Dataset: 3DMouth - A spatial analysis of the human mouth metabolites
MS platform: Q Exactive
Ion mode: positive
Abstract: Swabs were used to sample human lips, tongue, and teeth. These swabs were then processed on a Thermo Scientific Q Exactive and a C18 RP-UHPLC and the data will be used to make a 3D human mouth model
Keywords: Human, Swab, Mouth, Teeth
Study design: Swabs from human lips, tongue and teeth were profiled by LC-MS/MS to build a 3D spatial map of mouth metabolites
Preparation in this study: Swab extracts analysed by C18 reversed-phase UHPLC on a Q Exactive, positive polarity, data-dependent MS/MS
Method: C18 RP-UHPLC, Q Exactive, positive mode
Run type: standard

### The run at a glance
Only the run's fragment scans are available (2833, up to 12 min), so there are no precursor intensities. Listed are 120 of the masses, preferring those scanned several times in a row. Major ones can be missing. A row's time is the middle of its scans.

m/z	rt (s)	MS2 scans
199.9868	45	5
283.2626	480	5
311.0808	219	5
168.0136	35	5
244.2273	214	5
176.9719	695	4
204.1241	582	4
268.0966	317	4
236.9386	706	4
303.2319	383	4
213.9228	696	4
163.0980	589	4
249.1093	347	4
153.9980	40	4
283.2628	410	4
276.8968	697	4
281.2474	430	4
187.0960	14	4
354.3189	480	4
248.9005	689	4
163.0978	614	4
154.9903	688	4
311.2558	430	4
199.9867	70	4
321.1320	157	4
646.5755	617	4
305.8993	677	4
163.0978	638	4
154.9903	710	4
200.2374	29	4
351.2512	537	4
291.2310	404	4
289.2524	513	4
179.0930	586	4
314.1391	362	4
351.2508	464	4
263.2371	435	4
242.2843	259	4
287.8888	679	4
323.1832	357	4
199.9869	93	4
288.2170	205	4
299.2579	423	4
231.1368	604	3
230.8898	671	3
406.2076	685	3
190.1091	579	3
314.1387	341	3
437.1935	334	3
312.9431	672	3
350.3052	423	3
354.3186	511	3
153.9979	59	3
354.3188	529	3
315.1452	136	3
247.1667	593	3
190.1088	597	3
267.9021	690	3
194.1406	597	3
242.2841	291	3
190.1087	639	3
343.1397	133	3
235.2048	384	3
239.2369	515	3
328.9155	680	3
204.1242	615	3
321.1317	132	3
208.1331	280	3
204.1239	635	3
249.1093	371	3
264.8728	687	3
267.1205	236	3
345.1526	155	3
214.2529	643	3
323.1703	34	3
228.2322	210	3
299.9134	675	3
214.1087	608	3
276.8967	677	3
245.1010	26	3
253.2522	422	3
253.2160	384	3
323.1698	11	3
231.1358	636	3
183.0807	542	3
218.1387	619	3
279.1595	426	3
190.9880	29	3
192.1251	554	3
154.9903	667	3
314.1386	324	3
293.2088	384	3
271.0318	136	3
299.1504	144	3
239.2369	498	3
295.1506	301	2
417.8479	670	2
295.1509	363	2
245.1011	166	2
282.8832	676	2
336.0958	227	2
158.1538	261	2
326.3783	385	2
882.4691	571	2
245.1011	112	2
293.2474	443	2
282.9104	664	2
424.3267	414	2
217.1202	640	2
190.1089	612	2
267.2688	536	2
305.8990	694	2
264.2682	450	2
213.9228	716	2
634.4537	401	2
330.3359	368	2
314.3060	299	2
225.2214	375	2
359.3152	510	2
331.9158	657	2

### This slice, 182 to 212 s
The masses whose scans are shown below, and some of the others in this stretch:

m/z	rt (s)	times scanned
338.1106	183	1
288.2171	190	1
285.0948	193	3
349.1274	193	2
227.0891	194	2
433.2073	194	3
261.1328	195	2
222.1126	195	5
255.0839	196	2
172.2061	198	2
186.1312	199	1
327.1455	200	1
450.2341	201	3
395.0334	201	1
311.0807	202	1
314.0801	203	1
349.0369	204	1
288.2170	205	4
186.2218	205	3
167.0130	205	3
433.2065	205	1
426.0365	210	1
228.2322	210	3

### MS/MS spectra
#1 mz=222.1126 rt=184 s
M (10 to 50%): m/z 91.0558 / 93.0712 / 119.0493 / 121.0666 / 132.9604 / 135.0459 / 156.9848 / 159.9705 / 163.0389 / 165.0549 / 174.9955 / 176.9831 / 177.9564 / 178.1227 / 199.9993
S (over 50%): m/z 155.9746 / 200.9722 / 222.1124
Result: Composition C12H16NO3+; not identified further.

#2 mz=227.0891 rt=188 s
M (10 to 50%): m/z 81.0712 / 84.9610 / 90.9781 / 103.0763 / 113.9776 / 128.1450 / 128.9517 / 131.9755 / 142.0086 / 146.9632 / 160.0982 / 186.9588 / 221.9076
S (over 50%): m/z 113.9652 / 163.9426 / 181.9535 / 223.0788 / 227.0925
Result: Likely inorganic or metal-containing ion. A better scan would help confirm this. Estimated probability 0.78.

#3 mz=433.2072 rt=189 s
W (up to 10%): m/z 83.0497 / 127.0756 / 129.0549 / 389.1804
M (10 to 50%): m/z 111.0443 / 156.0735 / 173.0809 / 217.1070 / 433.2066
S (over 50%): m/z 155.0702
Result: [M+H]+ of C20H32O10; best candidate, uncertain: 1,4,7,14,17,20-hexaoxacyclohexacosane-8,13,21,26-tetrone, O=C1CCCCC(=O)OCCOCCOC(=O)CCCCC(=O)OCCOCCO1. Estimated probability 0.67. Class: Carboxylic acids and derivatives.
Chance of each structure for C20H32O10 [M+H]+:
  1,4,7,14,17,20-hexaoxacyclohexacosane-8,13,21,26-tetrone, O=C1CCCCC(=O)OCCOCCOC(=O)CCCCC(=O)OCCOCCO1 67%
  not listed 33%
Assigned peaks:
  83.0497 C5H7O+
  111.0443 C6H7O2+
  127.0756 C7H11O2+
  155.0702 C8H11O3+
  173.0809 C8H13O4+
  217.1070 C10H17O5+
  389.1804 C18H29O9+
  433.2066 C20H33O10+ (precursor)

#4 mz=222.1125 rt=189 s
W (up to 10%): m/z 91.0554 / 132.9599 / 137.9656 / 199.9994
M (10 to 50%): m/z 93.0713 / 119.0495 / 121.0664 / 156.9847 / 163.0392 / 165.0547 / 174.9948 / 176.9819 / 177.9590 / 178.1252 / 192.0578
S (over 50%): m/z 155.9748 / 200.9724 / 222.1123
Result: Composition C12H16NO3+; not identified further.

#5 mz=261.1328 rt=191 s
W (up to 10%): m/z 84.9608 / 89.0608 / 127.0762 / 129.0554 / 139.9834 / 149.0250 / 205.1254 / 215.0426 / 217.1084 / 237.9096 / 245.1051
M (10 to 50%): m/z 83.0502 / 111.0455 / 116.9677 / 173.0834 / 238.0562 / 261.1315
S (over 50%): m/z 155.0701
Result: Probably not a sample metabolite as such: magnesium adduct ion, MgC12H19N3O2+. Estimated probability 0.65.

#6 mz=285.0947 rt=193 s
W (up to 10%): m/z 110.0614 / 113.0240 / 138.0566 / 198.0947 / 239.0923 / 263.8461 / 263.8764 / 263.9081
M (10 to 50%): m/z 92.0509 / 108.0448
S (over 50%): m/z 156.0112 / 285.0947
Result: Best ion formula, uncertain: C11H18NaO7+. This ion alone may not settle the call. Some main peaks are unassigned, so the spectrum may be mixed.

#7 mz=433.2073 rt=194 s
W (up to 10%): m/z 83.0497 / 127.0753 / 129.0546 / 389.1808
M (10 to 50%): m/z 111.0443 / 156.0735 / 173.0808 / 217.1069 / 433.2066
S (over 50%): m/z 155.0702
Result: [M+H]+ of C20H32O10; best candidate, uncertain: 1,4,7,14,17,20-hexaoxacyclohexacosane-8,13,21,26-tetrone, O=C1CCCCC(=O)OCCOCCOC(=O)CCCCC(=O)OCCOCCO1. Estimated probability 0.67.
Chance of each structure for C20H32O10 [M+H]+:
  1,4,7,14,17,20-hexaoxacyclohexacosane-8,13,21,26-tetrone, O=C1CCCCC(=O)OCCOCCOC(=O)CCCCC(=O)OCCOCCO1 67%
  not listed 33%
Assigned peaks:
  83.0497 C5H7O+
  111.0443 C6H7O2+
  129.0546 C6H9O3+
  155.0702 C8H11O3+
  173.0808 C8H13O4+
  217.1069 C10H17O5+
  389.1808 C18H29O9+
  433.2066 C20H33O10+ (precursor)

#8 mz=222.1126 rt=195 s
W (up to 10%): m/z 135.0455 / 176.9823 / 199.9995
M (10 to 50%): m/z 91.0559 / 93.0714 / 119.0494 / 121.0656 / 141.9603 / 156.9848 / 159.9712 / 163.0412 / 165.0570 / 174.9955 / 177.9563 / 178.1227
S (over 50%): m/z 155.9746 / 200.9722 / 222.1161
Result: Neutral losses: CO2 to 178.1227, C5H7NO3 to 93.0714. Low-mass fragments fit 93.0714 C7H9+, 91.0559 C7H7+. Possible markers: 91.0559 (benzyl or tropylium).

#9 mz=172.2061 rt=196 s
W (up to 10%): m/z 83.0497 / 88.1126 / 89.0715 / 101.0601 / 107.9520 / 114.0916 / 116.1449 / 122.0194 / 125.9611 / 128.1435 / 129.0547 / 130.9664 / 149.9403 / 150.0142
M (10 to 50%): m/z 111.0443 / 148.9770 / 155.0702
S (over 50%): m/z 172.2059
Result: Best ion formula, uncertain: C11H26N+. The call may need more than this one scan.

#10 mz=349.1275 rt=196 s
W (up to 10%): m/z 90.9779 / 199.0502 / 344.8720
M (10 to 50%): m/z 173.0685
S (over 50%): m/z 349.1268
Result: Best ion formula, uncertain: C17H18N4NaO3+. Estimated probability 0.62.
Chance of each structure for C17H18N4O3 [M+Na]+:
  1,3-bis[(E)-(2-methoxyphenyl)methylideneamino]urea, COc1ccccc1C=NNC(=O)NN=Cc1ccccc1OC 24%
  1,3-bis[benzoyl(methyl)amino]urea, CN(NC(=O)NN(C)C(=O)c1ccccc1)C(=O)c1ccccc1 4%
  not listed 72%

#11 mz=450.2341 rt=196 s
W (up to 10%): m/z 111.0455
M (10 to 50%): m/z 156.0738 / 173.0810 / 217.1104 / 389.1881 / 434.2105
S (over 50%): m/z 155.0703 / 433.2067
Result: [M+NH4]+ of C20H32O10, probably 1,4,7,14,17,20-hexaoxacyclohexacosane-8,13,21,26-tetrone, O=C1CCCCC(=O)OCCOCCOC(=O)CCCCC(=O)OCCOCCO1. Estimated probability 0.74.
Chance of each structure for C20H32O10 [M+NH4]+:
  1,4,7,14,17,20-hexaoxacyclohexacosane-8,13,21,26-tetrone, O=C1CCCCC(=O)OCCOCCOC(=O)CCCCC(=O)OCCOCCO1 74%
  not listed 26%
Assigned peaks:
  111.0455 C6H7O2+
  155.0703 C8H11O3+
  173.0810 C8H13O4+
  433.2067 C20H33O10+

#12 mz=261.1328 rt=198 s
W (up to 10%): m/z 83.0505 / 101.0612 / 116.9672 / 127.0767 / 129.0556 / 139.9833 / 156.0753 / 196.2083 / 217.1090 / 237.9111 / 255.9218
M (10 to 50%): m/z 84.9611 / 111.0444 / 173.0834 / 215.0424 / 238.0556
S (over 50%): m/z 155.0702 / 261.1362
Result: Probably not a sample metabolite as such: magnesium adduct ion, MgC12H19N3O2+. Estimated probability 0.65.

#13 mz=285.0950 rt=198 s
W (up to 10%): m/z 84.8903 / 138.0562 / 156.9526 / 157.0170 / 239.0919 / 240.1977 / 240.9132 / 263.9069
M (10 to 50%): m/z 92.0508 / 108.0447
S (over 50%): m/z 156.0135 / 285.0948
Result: Best ion formula, uncertain: C11H18NaO7+. This ion alone may not settle the call.

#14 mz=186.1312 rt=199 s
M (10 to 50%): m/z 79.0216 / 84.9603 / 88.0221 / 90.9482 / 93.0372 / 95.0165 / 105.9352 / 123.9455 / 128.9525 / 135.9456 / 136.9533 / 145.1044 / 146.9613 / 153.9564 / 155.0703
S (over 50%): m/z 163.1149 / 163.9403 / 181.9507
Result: Best ion formula, uncertain: C10H20NS+. Some main peaks are unassigned, so the spectrum may be mixed.

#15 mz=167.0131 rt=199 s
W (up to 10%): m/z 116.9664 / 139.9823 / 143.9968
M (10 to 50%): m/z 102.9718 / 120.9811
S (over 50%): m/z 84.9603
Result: Likely inorganic or metal-containing ion. Estimated probability 0.80.

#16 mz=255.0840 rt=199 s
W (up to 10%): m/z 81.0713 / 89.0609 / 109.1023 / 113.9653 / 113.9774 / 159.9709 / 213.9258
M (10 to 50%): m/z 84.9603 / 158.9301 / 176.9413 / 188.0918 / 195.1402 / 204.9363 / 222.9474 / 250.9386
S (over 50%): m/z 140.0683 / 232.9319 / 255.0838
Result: Low-mass fragments fit 89.0609 C4H9O2+, 81.0713 C6H9+.

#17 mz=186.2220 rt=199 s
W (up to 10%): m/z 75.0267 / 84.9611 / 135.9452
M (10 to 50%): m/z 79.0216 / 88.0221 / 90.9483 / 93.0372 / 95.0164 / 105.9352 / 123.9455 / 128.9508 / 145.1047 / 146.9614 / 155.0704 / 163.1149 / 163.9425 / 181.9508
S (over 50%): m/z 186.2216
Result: Best ion formula, uncertain: C12H28N+. May be an in-source fragment. Some main peaks are unassigned, so the spectrum may be mixed.

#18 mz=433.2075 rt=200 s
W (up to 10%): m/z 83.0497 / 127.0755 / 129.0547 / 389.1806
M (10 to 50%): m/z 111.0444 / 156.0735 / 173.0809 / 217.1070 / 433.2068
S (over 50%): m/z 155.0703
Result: [M+H]+ of C20H32O10; best candidate, uncertain: 1,4,7,14,17,20-hexaoxacyclohexacosane-8,13,21,26-tetrone, O=C1CCCCC(=O)OCCOCCOC(=O)CCCCC(=O)OCCOCCO1. Estimated probability 0.67.
Chance of each structure for C20H32O10 [M+H]+:
  1,4,7,14,17,20-hexaoxacyclohexacosane-8,13,21,26-tetrone, O=C1CCCCC(=O)OCCOCCOC(=O)CCCCC(=O)OCCOCCO1 67%
  not listed 33%
Assigned peaks:
  83.0497 C5H7O+
  111.0444 C6H7O2+
  127.0755 C7H11O2+
  129.0547 C6H9O3+
  155.0703 C8H11O3+
  173.0809 C8H13O4+
  217.1070 C10H17O5+
  389.1806 C18H29O9+
  433.2068 C20H33O10+ (precursor)

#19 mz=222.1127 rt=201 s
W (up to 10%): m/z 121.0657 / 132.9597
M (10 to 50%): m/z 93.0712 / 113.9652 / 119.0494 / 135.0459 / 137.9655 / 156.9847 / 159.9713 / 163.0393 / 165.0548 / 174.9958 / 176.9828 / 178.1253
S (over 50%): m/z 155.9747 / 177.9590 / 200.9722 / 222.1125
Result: Composition C12H16NO3+; not identified further. Some main peaks are unassigned, so the spectrum may be mixed.

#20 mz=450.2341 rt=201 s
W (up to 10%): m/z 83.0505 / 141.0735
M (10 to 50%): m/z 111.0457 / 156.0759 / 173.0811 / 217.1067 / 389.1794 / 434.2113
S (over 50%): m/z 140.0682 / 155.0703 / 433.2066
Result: [M+NH4]+ of C20H32O10, probably 1,4,7,14,17,20-hexaoxacyclohexacosane-8,13,21,26-tetrone, O=C1CCCCC(=O)OCCOCCOC(=O)CCCCC(=O)OCCOCCO1. Estimated probability 0.71. Class: Carboxylic acids and derivatives.
Chance of each structure for C20H32O10 [M+NH4]+:
  1,4,7,14,17,20-hexaoxacyclohexacosane-8,13,21,26-tetrone, O=C1CCCCC(=O)OCCOCCOC(=O)CCCCC(=O)OCCOCCO1 71%
  not listed 29%
Assigned peaks:
  111.0457 C6H7O2+
  155.0703 C8H11O3+
  173.0811 C8H13O4+
  217.1067 C10H17O5+
  389.1794 C18H29O9+
  433.2066 C20H33O10+

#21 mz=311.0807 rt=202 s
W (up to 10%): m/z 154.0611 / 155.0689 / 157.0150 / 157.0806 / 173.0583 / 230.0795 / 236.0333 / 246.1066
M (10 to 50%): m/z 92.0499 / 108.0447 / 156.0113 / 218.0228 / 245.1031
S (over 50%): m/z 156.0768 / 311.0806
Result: Level 2: Sulfadimethoxine | C12H14N4O4S | [M+H]+ | COc1cc(NS(=O)(=O)c2ccc(N)cc2)nc(OC)n1 The isomer Sulfadoxine (COc1ncnc(NS(=O)(=O)c2ccc(N)cc2)c1OC) fits about as well.
Assigned peaks:
  92.0499 C6H6N+
  108.0447 C6H6NO+
  154.0611 C6H8N3O2+
  156.0113 C6H6NO2S+
  156.0768 C6H10N3O2+
  218.0228 C6H8N3O4S+
  245.1031 C12H13N4O2+
  311.0806 C12H15N4O4S+ (precursor)

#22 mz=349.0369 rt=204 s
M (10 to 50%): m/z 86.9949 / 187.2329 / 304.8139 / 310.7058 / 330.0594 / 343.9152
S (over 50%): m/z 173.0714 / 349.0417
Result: Appears at about the same time as scan 21, and together they fit one molecule, C12H14N4O4S, as [M+H]+ there and [M+K]+ here. That would make the ion C12H14KN4O4S+.

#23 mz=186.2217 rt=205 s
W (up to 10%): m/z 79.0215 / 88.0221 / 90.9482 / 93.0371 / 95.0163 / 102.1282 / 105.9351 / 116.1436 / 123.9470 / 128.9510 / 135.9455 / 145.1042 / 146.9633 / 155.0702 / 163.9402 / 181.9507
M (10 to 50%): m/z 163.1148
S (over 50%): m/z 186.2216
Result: Best ion formula, uncertain: C12H28N+. May be an in-source fragment.

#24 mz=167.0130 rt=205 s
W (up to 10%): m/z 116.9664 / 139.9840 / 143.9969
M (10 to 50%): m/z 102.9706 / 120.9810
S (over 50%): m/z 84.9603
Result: Likely inorganic or metal-containing ion. Estimated probability 0.80.

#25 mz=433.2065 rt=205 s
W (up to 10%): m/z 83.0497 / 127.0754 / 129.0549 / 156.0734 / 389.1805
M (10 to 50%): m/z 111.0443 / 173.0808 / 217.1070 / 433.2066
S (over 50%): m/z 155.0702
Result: [M+H]+ of C20H32O10; best candidate, uncertain: 1,4,7,14,17,20-hexaoxacyclohexacosane-8,13,21,26-tetrone, O=C1CCCCC(=O)OCCOCCOC(=O)CCCCC(=O)OCCOCCO1. Estimated probability 0.67.
Chance of each structure for C20H32O10 [M+H]+:
  1,4,7,14,17,20-hexaoxacyclohexacosane-8,13,21,26-tetrone, O=C1CCCCC(=O)OCCOCCOC(=O)CCCCC(=O)OCCOCCO1 67%
  not listed 33%
Assigned peaks:
  83.0497 C5H7O+
  111.0443 C6H7O2+
  127.0754 C7H11O2+
  129.0549 C6H9O3+
  155.0702 C8H11O3+
  173.0808 C8H13O4+
  217.1070 C10H17O5+
  389.1805 C18H29O9+
  433.2066 C20H33O10+ (precursor)

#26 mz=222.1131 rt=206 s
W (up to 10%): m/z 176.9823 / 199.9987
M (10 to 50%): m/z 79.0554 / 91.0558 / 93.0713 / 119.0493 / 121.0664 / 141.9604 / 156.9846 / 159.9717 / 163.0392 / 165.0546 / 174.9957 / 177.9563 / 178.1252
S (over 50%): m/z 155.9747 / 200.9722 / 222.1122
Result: Composition C12H16NO3+; not identified further.

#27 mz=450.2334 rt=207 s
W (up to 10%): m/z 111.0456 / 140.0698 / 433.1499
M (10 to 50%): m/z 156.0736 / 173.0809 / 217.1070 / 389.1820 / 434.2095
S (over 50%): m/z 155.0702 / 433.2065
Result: [M+NH4]+ of C20H32O10, probably 1,4,7,14,17,20-hexaoxacyclohexacosane-8,13,21,26-tetrone, O=C1CCCCC(=O)OCCOCCOC(=O)CCCCC(=O)OCCOCCO1. Estimated probability 0.74. Class: Carboxylic acids and derivatives.
Chance of each structure for C20H32O10 [M+NH4]+:
  1,4,7,14,17,20-hexaoxacyclohexacosane-8,13,21,26-tetrone, O=C1CCCCC(=O)OCCOCCOC(=O)CCCCC(=O)OCCOCCO1 74%
  not listed 26%
Assigned peaks:
  111.0456 C6H7O2+
  155.0702 C8H11O3+
  173.0809 C8H13O4+
  217.1070 C10H17O5+
  389.1820 C18H29O9+
  433.2065 C20H33O10+

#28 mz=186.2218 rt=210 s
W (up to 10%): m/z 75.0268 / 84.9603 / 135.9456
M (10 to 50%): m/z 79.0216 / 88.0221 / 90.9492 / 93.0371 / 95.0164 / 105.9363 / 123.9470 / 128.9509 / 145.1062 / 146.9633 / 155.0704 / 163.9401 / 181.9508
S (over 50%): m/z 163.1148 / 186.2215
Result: Best ion formula, uncertain: C12H28N+. May be an in-source fragment. Some main peaks are unassigned, so the spectrum may be mixed.

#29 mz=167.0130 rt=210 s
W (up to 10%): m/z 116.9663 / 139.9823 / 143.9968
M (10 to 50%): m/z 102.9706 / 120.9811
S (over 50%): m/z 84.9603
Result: Likely inorganic or metal-containing ion. Estimated probability 0.80.

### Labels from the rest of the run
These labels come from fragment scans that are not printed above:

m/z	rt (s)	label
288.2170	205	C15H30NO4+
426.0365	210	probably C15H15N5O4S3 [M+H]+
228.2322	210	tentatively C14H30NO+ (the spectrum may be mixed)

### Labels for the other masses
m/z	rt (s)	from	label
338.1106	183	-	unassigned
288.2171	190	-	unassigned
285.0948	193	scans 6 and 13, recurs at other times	tentatively C11H18NaO7+ (the spectrum may be mixed) (perhaps background, or a peak's tail)
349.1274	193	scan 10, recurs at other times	tentatively C17H18N4NaO3+ (perhaps background, or a peak's tail)
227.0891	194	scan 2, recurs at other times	probably an inorganic or metal-containing ion (perhaps background, or a peak's tail)
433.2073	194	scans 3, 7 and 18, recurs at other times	tentatively 1,4,7,14,17,20-hexaoxacyclohexacosane-8,13,21,26-tetrone, C20H32O10 [M+H]+, usually a lab contaminant (perhaps background, or a peak's tail)
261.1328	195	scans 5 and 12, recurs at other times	probably a magnesium adduct ion (perhaps background, or a peak's tail)
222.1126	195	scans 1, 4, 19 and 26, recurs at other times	probably C12H16NO3+ (perhaps background, or a peak's tail)
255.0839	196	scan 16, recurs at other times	unassigned (perhaps background, or a peak's tail)
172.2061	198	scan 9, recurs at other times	tentatively C11H26N+ (perhaps background, or a peak's tail)
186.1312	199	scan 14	tentatively C10H20NS+ (the spectrum may be mixed)
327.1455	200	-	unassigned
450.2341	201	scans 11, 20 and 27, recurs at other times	likely 1,4,7,14,17,20-hexaoxacyclohexacosane-8,13,21,26-tetrone, C20H32O10 [M+NH4]+, usually a lab contaminant (perhaps background, or a peak's tail)
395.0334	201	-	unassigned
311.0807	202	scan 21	putatively Sulfadimethoxine or an isomer, C12H14N4O4S [M+H]+, often an added standard
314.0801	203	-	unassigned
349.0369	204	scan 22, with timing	probably [M+K]+ of the molecule that gives 311.0807 (putatively Sulfadimethoxine or an isomer), often an added standard
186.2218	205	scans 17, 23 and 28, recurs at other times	tentatively C12H28N+ (the spectrum may be mixed) (perhaps background, or a peak's tail)
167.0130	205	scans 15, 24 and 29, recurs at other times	probably an inorganic or metal-containing ion (perhaps background, or a peak's tail)
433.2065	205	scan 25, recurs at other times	tentatively 1,4,7,14,17,20-hexaoxacyclohexacosane-8,13,21,26-tetrone, C20H32O10 [M+H]+, usually a lab contaminant (perhaps background, or a peak's tail)

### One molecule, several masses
- At 202 s, 2 masses probably come from one molecule, putatively Sulfadimethoxine or an isomer (C12H14N4O4S), often an added standard: 311.0807 [M+H]+ and 349.0369 [M+K]+.